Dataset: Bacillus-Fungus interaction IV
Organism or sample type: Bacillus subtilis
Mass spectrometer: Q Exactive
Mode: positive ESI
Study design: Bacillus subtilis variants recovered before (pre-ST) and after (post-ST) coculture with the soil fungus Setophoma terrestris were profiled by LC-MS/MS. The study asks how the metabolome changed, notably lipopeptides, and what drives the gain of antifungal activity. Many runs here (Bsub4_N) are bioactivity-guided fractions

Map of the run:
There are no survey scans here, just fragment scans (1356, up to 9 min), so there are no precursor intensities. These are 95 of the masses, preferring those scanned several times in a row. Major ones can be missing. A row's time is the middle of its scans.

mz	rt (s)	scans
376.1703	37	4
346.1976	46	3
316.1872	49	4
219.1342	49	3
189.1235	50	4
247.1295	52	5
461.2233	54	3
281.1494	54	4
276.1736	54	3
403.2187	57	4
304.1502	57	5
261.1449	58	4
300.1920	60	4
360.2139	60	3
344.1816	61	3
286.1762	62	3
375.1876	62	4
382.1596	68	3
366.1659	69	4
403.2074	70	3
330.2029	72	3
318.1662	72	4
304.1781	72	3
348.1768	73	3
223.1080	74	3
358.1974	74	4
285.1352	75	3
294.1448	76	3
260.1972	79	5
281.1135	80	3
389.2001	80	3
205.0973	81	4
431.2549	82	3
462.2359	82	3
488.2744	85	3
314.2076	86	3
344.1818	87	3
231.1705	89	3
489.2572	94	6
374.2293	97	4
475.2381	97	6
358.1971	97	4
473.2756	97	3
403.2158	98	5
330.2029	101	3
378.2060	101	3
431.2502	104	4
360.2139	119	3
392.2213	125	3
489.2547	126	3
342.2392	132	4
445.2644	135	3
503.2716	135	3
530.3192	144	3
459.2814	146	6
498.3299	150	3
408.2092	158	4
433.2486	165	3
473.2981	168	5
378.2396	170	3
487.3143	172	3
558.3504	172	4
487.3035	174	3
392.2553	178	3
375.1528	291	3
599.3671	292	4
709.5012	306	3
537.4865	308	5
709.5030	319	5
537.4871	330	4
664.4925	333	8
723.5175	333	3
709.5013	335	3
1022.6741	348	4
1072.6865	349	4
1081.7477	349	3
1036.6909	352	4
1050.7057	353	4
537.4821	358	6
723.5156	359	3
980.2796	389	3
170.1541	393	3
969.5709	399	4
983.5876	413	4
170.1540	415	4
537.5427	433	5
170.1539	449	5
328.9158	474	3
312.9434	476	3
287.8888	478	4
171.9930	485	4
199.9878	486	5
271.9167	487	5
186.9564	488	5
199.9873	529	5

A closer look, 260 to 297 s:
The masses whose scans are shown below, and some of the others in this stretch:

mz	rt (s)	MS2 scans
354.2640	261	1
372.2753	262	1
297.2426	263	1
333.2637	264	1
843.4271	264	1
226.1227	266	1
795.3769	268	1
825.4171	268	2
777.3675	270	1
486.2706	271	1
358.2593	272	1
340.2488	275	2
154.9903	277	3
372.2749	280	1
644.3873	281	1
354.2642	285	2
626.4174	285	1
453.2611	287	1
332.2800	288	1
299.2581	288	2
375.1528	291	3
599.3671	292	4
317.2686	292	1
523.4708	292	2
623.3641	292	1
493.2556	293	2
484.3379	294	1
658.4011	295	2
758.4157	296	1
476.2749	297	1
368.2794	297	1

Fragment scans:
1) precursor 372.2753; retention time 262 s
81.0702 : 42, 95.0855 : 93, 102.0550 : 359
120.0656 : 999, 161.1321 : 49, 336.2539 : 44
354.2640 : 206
Ion C20H38NO5+, likely [M+H]+ of C20H37NO5; structure open. Class: Carboxylic acids and derivatives.
Possible structures for C20H37NO5 [M+H]+ (probability): 5% CCCCCCCCC(=O)CCCCCCC(=O)NC(C(=O)O)C(C)O (in silico) | 95% not listed
Annotated peaks: m/z 354.2640 C20H36NO4+ loss of H2O | m/z 336.2539 C20H34NO3+ loss of 2 H2O | m/z 161.1321 C12H17+ | m/z 120.0656 C4H10NO3+ | m/z 102.0550 C4H8NO2+ | m/z 95.0855 C7H11+ | m/z 81.0702 C6H9+

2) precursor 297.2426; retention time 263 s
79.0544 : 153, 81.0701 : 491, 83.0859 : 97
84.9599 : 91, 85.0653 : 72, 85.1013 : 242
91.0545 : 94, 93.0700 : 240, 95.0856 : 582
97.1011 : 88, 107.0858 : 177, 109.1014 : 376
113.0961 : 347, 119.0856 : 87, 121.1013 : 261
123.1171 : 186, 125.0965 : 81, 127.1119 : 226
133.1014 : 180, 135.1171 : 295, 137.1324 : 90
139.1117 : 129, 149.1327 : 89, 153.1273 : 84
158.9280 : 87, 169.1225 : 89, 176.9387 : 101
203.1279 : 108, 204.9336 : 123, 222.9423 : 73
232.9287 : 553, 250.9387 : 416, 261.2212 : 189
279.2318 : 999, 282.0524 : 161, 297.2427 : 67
Ion formula C18H33O3+; adduct and structure open.
Annotated peaks: m/z 297.2427 C18H33O3+ precursor | m/z 279.2318 C18H31O2+ loss of H2O | m/z 261.2212 C18H29O+ loss of 2 H2O | m/z 169.1225 C10H17O2+ loss of C8H16O | m/z 153.1273 C10H17O+ loss of C8H16O2 | m/z 149.1327 C11H17+ loss of C7H16O3 | m/z 139.1117 C9H15O+ loss of C9H18O2 | m/z 137.1324 C10H17+ loss of C8H16O3 | m/z 135.1171 C10H15+ loss of C8H18O3 | m/z 133.1014 C10H13+ | m/z 127.1119 C8H15O+ loss of C10H18O2 | m/z 125.0965 C8H13O+ loss of C10H20O2 | m/z 123.1171 C9H15+ loss of C9H18O3 | m/z 121.1013 C9H13+ loss of C9H20O3 | m/z 119.0856 C9H11+ | m/z 113.0961 C7H13O+ loss of C11H20O2 | m/z 109.1014 C8H13+ loss of C10H20O3 | m/z 107.0858 C8H11+ loss of C10H22O3 | m/z 97.1011 C7H13+ | m/z 95.0856 C7H11+ | m/z 93.0700 C7H9+ | m/z 91.0545 C7H7+ | m/z 85.1013 C6H13+ | m/z 85.0653 C5H9O+ | m/z 83.0859 C6H11+ | m/z 81.0701 C6H9+ | m/z 79.0544 C6H7+

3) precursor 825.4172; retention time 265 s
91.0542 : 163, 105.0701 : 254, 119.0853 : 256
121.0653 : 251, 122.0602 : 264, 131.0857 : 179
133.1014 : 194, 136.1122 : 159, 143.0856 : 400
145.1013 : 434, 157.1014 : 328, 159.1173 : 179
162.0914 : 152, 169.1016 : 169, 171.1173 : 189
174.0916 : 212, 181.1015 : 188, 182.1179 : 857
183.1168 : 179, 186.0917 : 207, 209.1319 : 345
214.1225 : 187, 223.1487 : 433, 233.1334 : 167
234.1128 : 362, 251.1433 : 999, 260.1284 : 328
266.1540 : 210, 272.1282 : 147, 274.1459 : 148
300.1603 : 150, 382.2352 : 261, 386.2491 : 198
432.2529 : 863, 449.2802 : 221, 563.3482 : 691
Fragments with one fitting formula: 171.1173 C13H15+, 169.1016 C13H13+, 159.1173 C12H15+, 157.1014 C12H13+, 145.1013 C11H13+, 143.0856 C11H11+, 136.1122 C9H14N+, 133.1014 C10H13+, 131.0857 C10H11+, 121.0653 C8H9O+, 119.0853 C9H11+, 105.0701 C8H9+, 91.0542 C7H7+. Commonly read as 91.0542 (benzyl or tropylium), though other structures fit.

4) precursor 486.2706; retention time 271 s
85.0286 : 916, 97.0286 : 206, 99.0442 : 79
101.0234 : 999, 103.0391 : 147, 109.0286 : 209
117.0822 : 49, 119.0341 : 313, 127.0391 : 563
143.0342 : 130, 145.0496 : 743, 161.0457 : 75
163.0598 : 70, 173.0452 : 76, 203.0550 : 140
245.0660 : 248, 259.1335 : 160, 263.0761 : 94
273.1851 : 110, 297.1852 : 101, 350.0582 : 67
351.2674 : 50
Ion C24H40NO9+, likely [M+NH4]+ of C24H36O9; structure open.
Annotated peaks: m/z 273.1851 C18H25O2+ | m/z 263.0761 C10H15O8+ | m/z 259.1335 C16H19O3+ | m/z 245.0660 C10H13O7+ | m/z 203.0550 C8H11O6+ | m/z 173.0452 C7H9O5+ | m/z 163.0598 C6H11O5+ | m/z 145.0496 C6H9O4+ | m/z 143.0342 C6H7O4+ | m/z 127.0391 C6H7O3+ | m/z 119.0341 C4H7O4+ | m/z 109.0286 C6H5O2+ | m/z 103.0391 C4H7O3+ | m/z 101.0234 C4H5O3+ | m/z 99.0442 C5H7O2+ | m/z 97.0286 C5H5O2+ | m/z 85.0286 C4H5O2+

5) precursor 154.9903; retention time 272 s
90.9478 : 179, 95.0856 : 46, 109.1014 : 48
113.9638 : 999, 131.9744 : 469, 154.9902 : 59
Probably not a sample metabolite as such: iron adduct ion, FeC4H7N2O+.

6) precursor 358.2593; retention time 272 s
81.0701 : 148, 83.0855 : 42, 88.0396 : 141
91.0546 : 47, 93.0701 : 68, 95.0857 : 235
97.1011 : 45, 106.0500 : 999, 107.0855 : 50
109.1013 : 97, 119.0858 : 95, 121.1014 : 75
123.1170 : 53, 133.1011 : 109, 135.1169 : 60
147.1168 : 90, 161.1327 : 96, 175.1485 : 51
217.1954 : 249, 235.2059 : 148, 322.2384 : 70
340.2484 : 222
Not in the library, but it fragments like 3-hydroxytetradecanoyl serine (CCCCCCCCCCCC(O)CC(=O)NC(CO)C(=O)O) offset by +26.0157 = +C2H2. Formula C19H35NO5, [M+H]+. The link is tentative.
Annotated peaks: m/z 340.2484 C19H34NO4+ loss of H2O | m/z 322.2384 C19H32NO3+ loss of 2 H2O | m/z 235.2059 C16H27O+ loss of C3H9NO4 | m/z 217.1954 C16H25+ | m/z 161.1327 C12H17+ | m/z 147.1168 C11H15+ | m/z 135.1169 C10H15+ | m/z 133.1011 C10H13+ | m/z 123.1170 C9H15+ | m/z 121.1014 C9H13+ | m/z 119.0858 C9H11+ | m/z 109.1013 C8H13+ | m/z 107.0855 C8H11+ | m/z 106.0500 C3H8NO3+ | m/z 97.1011 C7H13+ | m/z 95.0857 C7H11+ | m/z 93.0701 C7H9+ | m/z 88.0396 C3H6NO2+ | m/z 83.0855 C6H11+ | m/z 81.0701 C6H9+

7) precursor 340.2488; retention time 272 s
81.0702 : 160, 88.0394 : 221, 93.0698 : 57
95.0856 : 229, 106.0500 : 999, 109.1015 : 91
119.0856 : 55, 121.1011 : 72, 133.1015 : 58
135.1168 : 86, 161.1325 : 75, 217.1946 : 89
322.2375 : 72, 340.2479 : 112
Comes out with scan 6, and together they fit one molecule, C19H35NO5, as [M+H]+ there and [M+H-H2O]+ here. That would make the ion C19H34NO4+.
Annotated peaks: m/z 340.2479 C19H34NO4+ precursor | m/z 322.2375 C19H32NO3+ loss of H2O | m/z 217.1946 C16H25+ loss of C3H9NO4 | m/z 161.1325 C12H17+ loss of C7H17NO4 | m/z 135.1168 C10H15+ | m/z 133.1015 C10H13+ | m/z 121.1011 C9H13+ | m/z 119.0856 C9H11+ | m/z 109.1015 C8H13+ | m/z 106.0500 C3H8NO3+ | m/z 95.0856 C7H11+ | m/z 93.0698 C7H9+ | m/z 88.0394 C3H6NO2+ | m/z 81.0702 C6H9+

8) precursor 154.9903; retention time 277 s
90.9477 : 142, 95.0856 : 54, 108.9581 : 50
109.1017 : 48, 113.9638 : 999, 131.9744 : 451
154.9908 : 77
Probably not a sample metabolite as such: iron adduct ion, FeC4H7N2O+.

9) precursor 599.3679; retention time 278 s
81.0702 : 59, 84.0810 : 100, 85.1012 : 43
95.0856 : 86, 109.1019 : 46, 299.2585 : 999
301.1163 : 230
Fragments with one fitting formula: 95.0856 C7H11+, 84.0810 C5H10N+, 81.0702 C6H9+.

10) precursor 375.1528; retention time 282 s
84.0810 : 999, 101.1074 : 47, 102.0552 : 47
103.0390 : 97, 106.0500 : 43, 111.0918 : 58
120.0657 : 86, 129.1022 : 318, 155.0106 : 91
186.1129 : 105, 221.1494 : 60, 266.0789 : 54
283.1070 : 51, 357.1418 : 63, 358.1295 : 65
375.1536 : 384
Tentative formulas, best first: C17H24N2NaO6+, score 0.35. Fragments with one fitting formula: 120.0657 C4H10NO3+, 111.0918 C6H11N2+, 103.0390 C4H7O3+, 84.0810 C5H10N+. Commonly read as 84.0810 (lysine or pipecolate immonium), though other structures fit.

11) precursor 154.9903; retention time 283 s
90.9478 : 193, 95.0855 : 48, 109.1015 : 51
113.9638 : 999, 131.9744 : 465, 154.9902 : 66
Probably not a sample metabolite as such: iron adduct ion, FeC4H7N2O+.

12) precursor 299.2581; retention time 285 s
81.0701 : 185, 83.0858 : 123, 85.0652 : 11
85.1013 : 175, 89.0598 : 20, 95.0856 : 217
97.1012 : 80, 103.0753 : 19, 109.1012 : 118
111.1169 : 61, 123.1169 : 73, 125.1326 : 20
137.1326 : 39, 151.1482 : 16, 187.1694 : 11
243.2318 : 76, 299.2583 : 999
Tentatively the lipid MG 15:0 (C18H36O4, [M+H-H2O]+).
Annotated peaks: m/z 299.2583 C18H35O3+ precursor | m/z 243.2318 C15H31O2+ loss of C3H4O | m/z 187.1694 C11H23O2+ loss of C7H12O | m/z 151.1482 C11H19+ loss of C7H16O3 | m/z 137.1326 C10H17+ loss of C8H18O3 | m/z 125.1326 C9H17+ loss of C9H18O3 | m/z 123.1169 C9H15+ loss of C9H20O3 | m/z 111.1169 C8H15+ loss of C10H20O3 | m/z 109.1012 C8H13+ loss of C10H22O3 | m/z 103.0753 C5H11O2+ loss of C13H24O | m/z 97.1012 C7H13+ | m/z 95.0856 C7H11+ | m/z 85.1013 C6H13+ | m/z 85.0652 C5H9O+ | m/z 83.0858 C6H11+ | m/z 81.0701 C6H9+

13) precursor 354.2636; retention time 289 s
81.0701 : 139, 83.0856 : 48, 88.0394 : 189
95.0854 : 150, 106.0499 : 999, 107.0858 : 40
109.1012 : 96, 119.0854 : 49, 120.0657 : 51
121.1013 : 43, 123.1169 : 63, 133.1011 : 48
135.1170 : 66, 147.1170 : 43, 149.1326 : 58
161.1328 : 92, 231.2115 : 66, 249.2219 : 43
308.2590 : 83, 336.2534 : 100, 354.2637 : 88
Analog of FA 16:1 amide of serine; mass difference +12.0000, +C. That gives C20H35NO4 ([M+H]+). The formula is firmer than the structure.
Annotated peaks: m/z 354.2637 C20H36NO4+ precursor | m/z 336.2534 C20H34NO3+ loss of H2O | m/z 249.2219 C17H29O+ loss of C3H7NO3 | m/z 231.2115 C17H27+ loss of C3H9NO4 | m/z 161.1328 C12H17+ loss of C8H19NO4 | m/z 149.1326 C11H17+ | m/z 147.1170 C11H15+ | m/z 135.1170 C10H15+ | m/z 133.1011 C10H13+ | m/z 123.1169 C9H15+ | m/z 121.1013 C9H13+ | m/z 119.0854 C9H11+ | m/z 109.1012 C8H13+ | m/z 107.0858 C8H11+ | m/z 106.0499 C3H8NO3+ | m/z 95.0854 C7H11+ | m/z 88.0394 C3H6NO2+ | m/z 83.0856 C6H11+ | m/z 81.0701 C6H9+

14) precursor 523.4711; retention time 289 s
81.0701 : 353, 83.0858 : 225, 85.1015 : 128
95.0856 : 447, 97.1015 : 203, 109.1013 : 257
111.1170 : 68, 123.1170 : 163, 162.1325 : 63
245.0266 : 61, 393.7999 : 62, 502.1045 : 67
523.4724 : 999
Ion formula probably C33H63O4+.
Annotated peaks: m/z 523.4724 C33H63O4+ precursor | m/z 123.1170 C9H15+ | m/z 111.1170 C8H15+ | m/z 109.1013 C8H13+ | m/z 97.1015 C7H13+ | m/z 95.0856 C7H11+ | m/z 85.1015 C6H13+ | m/z 83.0858 C6H11+ | m/z 81.0701 C6H9+

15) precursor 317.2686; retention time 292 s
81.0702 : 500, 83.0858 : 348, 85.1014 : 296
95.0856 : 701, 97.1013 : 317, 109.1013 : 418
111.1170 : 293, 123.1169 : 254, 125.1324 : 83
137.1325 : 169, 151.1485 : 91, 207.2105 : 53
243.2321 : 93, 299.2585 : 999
Elutes with scan 12, and together they fit one molecule, C18H36O4, as [M+H-H2O]+ there and [M+H]+ here. So this ion is probably C18H37O4+.
Annotated peaks: m/z 299.2585 C18H35O3+ loss of H2O | m/z 243.2321 C15H31O2+ loss of C3H6O2 | m/z 207.2105 C15H27+ | m/z 151.1485 C11H19+ | m/z 137.1325 C10H17+ | m/z 125.1324 C9H17+ loss of C9H20O4 | m/z 123.1169 C9H15+ | m/z 111.1170 C8H15+ | m/z 109.1013 C8H13+ | m/z 97.1013 C7H13+ | m/z 95.0856 C7H11+ | m/z 85.1014 C6H13+ | m/z 83.0858 C6H11+ | m/z 81.0702 C6H9+

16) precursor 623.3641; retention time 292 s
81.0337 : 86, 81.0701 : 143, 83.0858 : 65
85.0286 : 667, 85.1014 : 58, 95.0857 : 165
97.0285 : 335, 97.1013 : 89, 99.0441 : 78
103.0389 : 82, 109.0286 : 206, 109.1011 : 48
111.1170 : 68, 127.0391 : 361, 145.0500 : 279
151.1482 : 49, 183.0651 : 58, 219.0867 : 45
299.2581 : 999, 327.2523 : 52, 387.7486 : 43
Ion formula probably C30H55O13+.
Annotated peaks: m/z 327.2523 C19H35O4+ | m/z 299.2581 C18H35O3+ | m/z 219.0867 C9H15O6+ | m/z 183.0651 C9H11O4+ | m/z 151.1482 C11H19+ | m/z 145.0500 C6H9O4+ | m/z 127.0391 C6H7O3+ | m/z 111.1170 C8H15+ | m/z 109.1011 C8H13+ | m/z 109.0286 C6H5O2+ | m/z 103.0389 C4H7O3+ | m/z 99.0441 C5H7O2+ | m/z 97.1013 C7H13+ | m/z 97.0285 C5H5O2+ | m/z 95.0857 C7H11+ | m/z 85.1014 C6H13+ | m/z 85.0286 C4H5O2+ | m/z 83.0858 C6H11+ | m/z 81.0701 C6H9+ | m/z 81.0337 C5H5O+

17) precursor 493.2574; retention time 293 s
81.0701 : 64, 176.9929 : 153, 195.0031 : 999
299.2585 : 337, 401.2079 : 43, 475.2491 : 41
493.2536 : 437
Likely the lipid LPG 15:0 (C21H43O9P, [M+Na]+).
Annotated peaks: m/z 493.2536 C21H43NaO9P+ precursor | m/z 299.2585 C18H35O3+ loss of C3H8NaO6P | m/z 195.0031 C3H9NaO6P+ | m/z 176.9929 C3H7NaO5P+ | m/z 81.0701 C6H9+

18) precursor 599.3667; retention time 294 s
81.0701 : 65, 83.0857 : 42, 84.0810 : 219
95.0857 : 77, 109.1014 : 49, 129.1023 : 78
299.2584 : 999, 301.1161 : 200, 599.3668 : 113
Tentative formulas, best first: C29H51N4O9+, score 0.12. Fragments with one fitting formula: 95.0857 C7H11+, 84.0810 C5H10N+, 81.0701 C6H9+. Commonly read as 84.0810 (lysine or pipecolate immonium), though other structures fit.

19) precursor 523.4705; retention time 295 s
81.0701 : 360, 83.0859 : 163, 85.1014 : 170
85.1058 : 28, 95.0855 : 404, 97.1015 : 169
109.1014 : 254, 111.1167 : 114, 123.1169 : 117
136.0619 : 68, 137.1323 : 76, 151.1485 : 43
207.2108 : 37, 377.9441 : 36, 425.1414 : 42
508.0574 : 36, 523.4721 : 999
Ion formula probably C33H63O4+.
Annotated peaks: m/z 523.4721 C33H63O4+ precursor | m/z 207.2108 C15H27+ | m/z 151.1485 C11H19+ | m/z 137.1323 C10H17+ | m/z 123.1169 C9H15+ | m/z 111.1167 C8H15+ | m/z 109.1014 C8H13+ | m/z 97.1015 C7H13+ | m/z 95.0855 C7H11+ | m/z 85.1014 C6H13+ | m/z 83.0859 C6H11+ | m/z 81.0701 C6H9+

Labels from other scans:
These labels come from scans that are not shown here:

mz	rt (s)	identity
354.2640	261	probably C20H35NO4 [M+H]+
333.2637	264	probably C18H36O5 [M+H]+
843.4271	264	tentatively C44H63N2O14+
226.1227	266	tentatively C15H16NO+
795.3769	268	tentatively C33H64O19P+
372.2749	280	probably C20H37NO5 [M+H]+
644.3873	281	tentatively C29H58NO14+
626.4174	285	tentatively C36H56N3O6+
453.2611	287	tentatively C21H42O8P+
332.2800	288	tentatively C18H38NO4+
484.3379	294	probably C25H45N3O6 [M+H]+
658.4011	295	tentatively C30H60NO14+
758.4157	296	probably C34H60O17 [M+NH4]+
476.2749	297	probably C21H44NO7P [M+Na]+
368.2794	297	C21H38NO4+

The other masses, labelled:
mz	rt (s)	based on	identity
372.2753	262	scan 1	probably C20H37NO5 [M+H]+
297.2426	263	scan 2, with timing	probably [M+H-2H2O]+ of the molecule that gives 333.2637 (C18H36O5)
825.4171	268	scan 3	not assigned
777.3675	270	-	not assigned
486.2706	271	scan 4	probably C24H36O9 [M+NH4]+
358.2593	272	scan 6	probably C19H35NO5 [M+H]+
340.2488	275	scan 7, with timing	probably [M+H-H2O]+ of the molecule that gives 358.2593 (C19H35NO5)
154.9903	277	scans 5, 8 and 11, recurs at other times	probably an iron adduct ion (perhaps background, or a peak's tail)
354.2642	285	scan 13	probably C20H35NO4 [M+H]+
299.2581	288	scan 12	tentatively MG 15:0, C18H36O4 [M+H-H2O]+
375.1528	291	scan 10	not assigned
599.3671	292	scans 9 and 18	not assigned
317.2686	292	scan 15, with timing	probably [M+H]+ of the molecule that gives 299.2581 (tentatively MG 15:0)
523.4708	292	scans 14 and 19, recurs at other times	tentatively C33H63O4+ (perhaps background, or a peak's tail)
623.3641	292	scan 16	tentatively C30H55O13+
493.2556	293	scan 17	likely LPG 15:0, C21H43O9P [M+Na]+

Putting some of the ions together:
- At 264 s, 2 masses probably come from one molecule, C18H36O5: 333.2637 [M+H]+ and 297.2426 [M+H-2H2O]+.
- At 272 s, 2 masses probably come from one molecule, C19H35NO5: 358.2593 [M+H]+ and 340.2488 [M+H-H2O]+.
- At 288 s, 2 masses probably come from one molecule, tentatively MG 15:0 (C18H36O4): 299.2581 [M+H-H2O]+ and 317.2686 [M+H]+.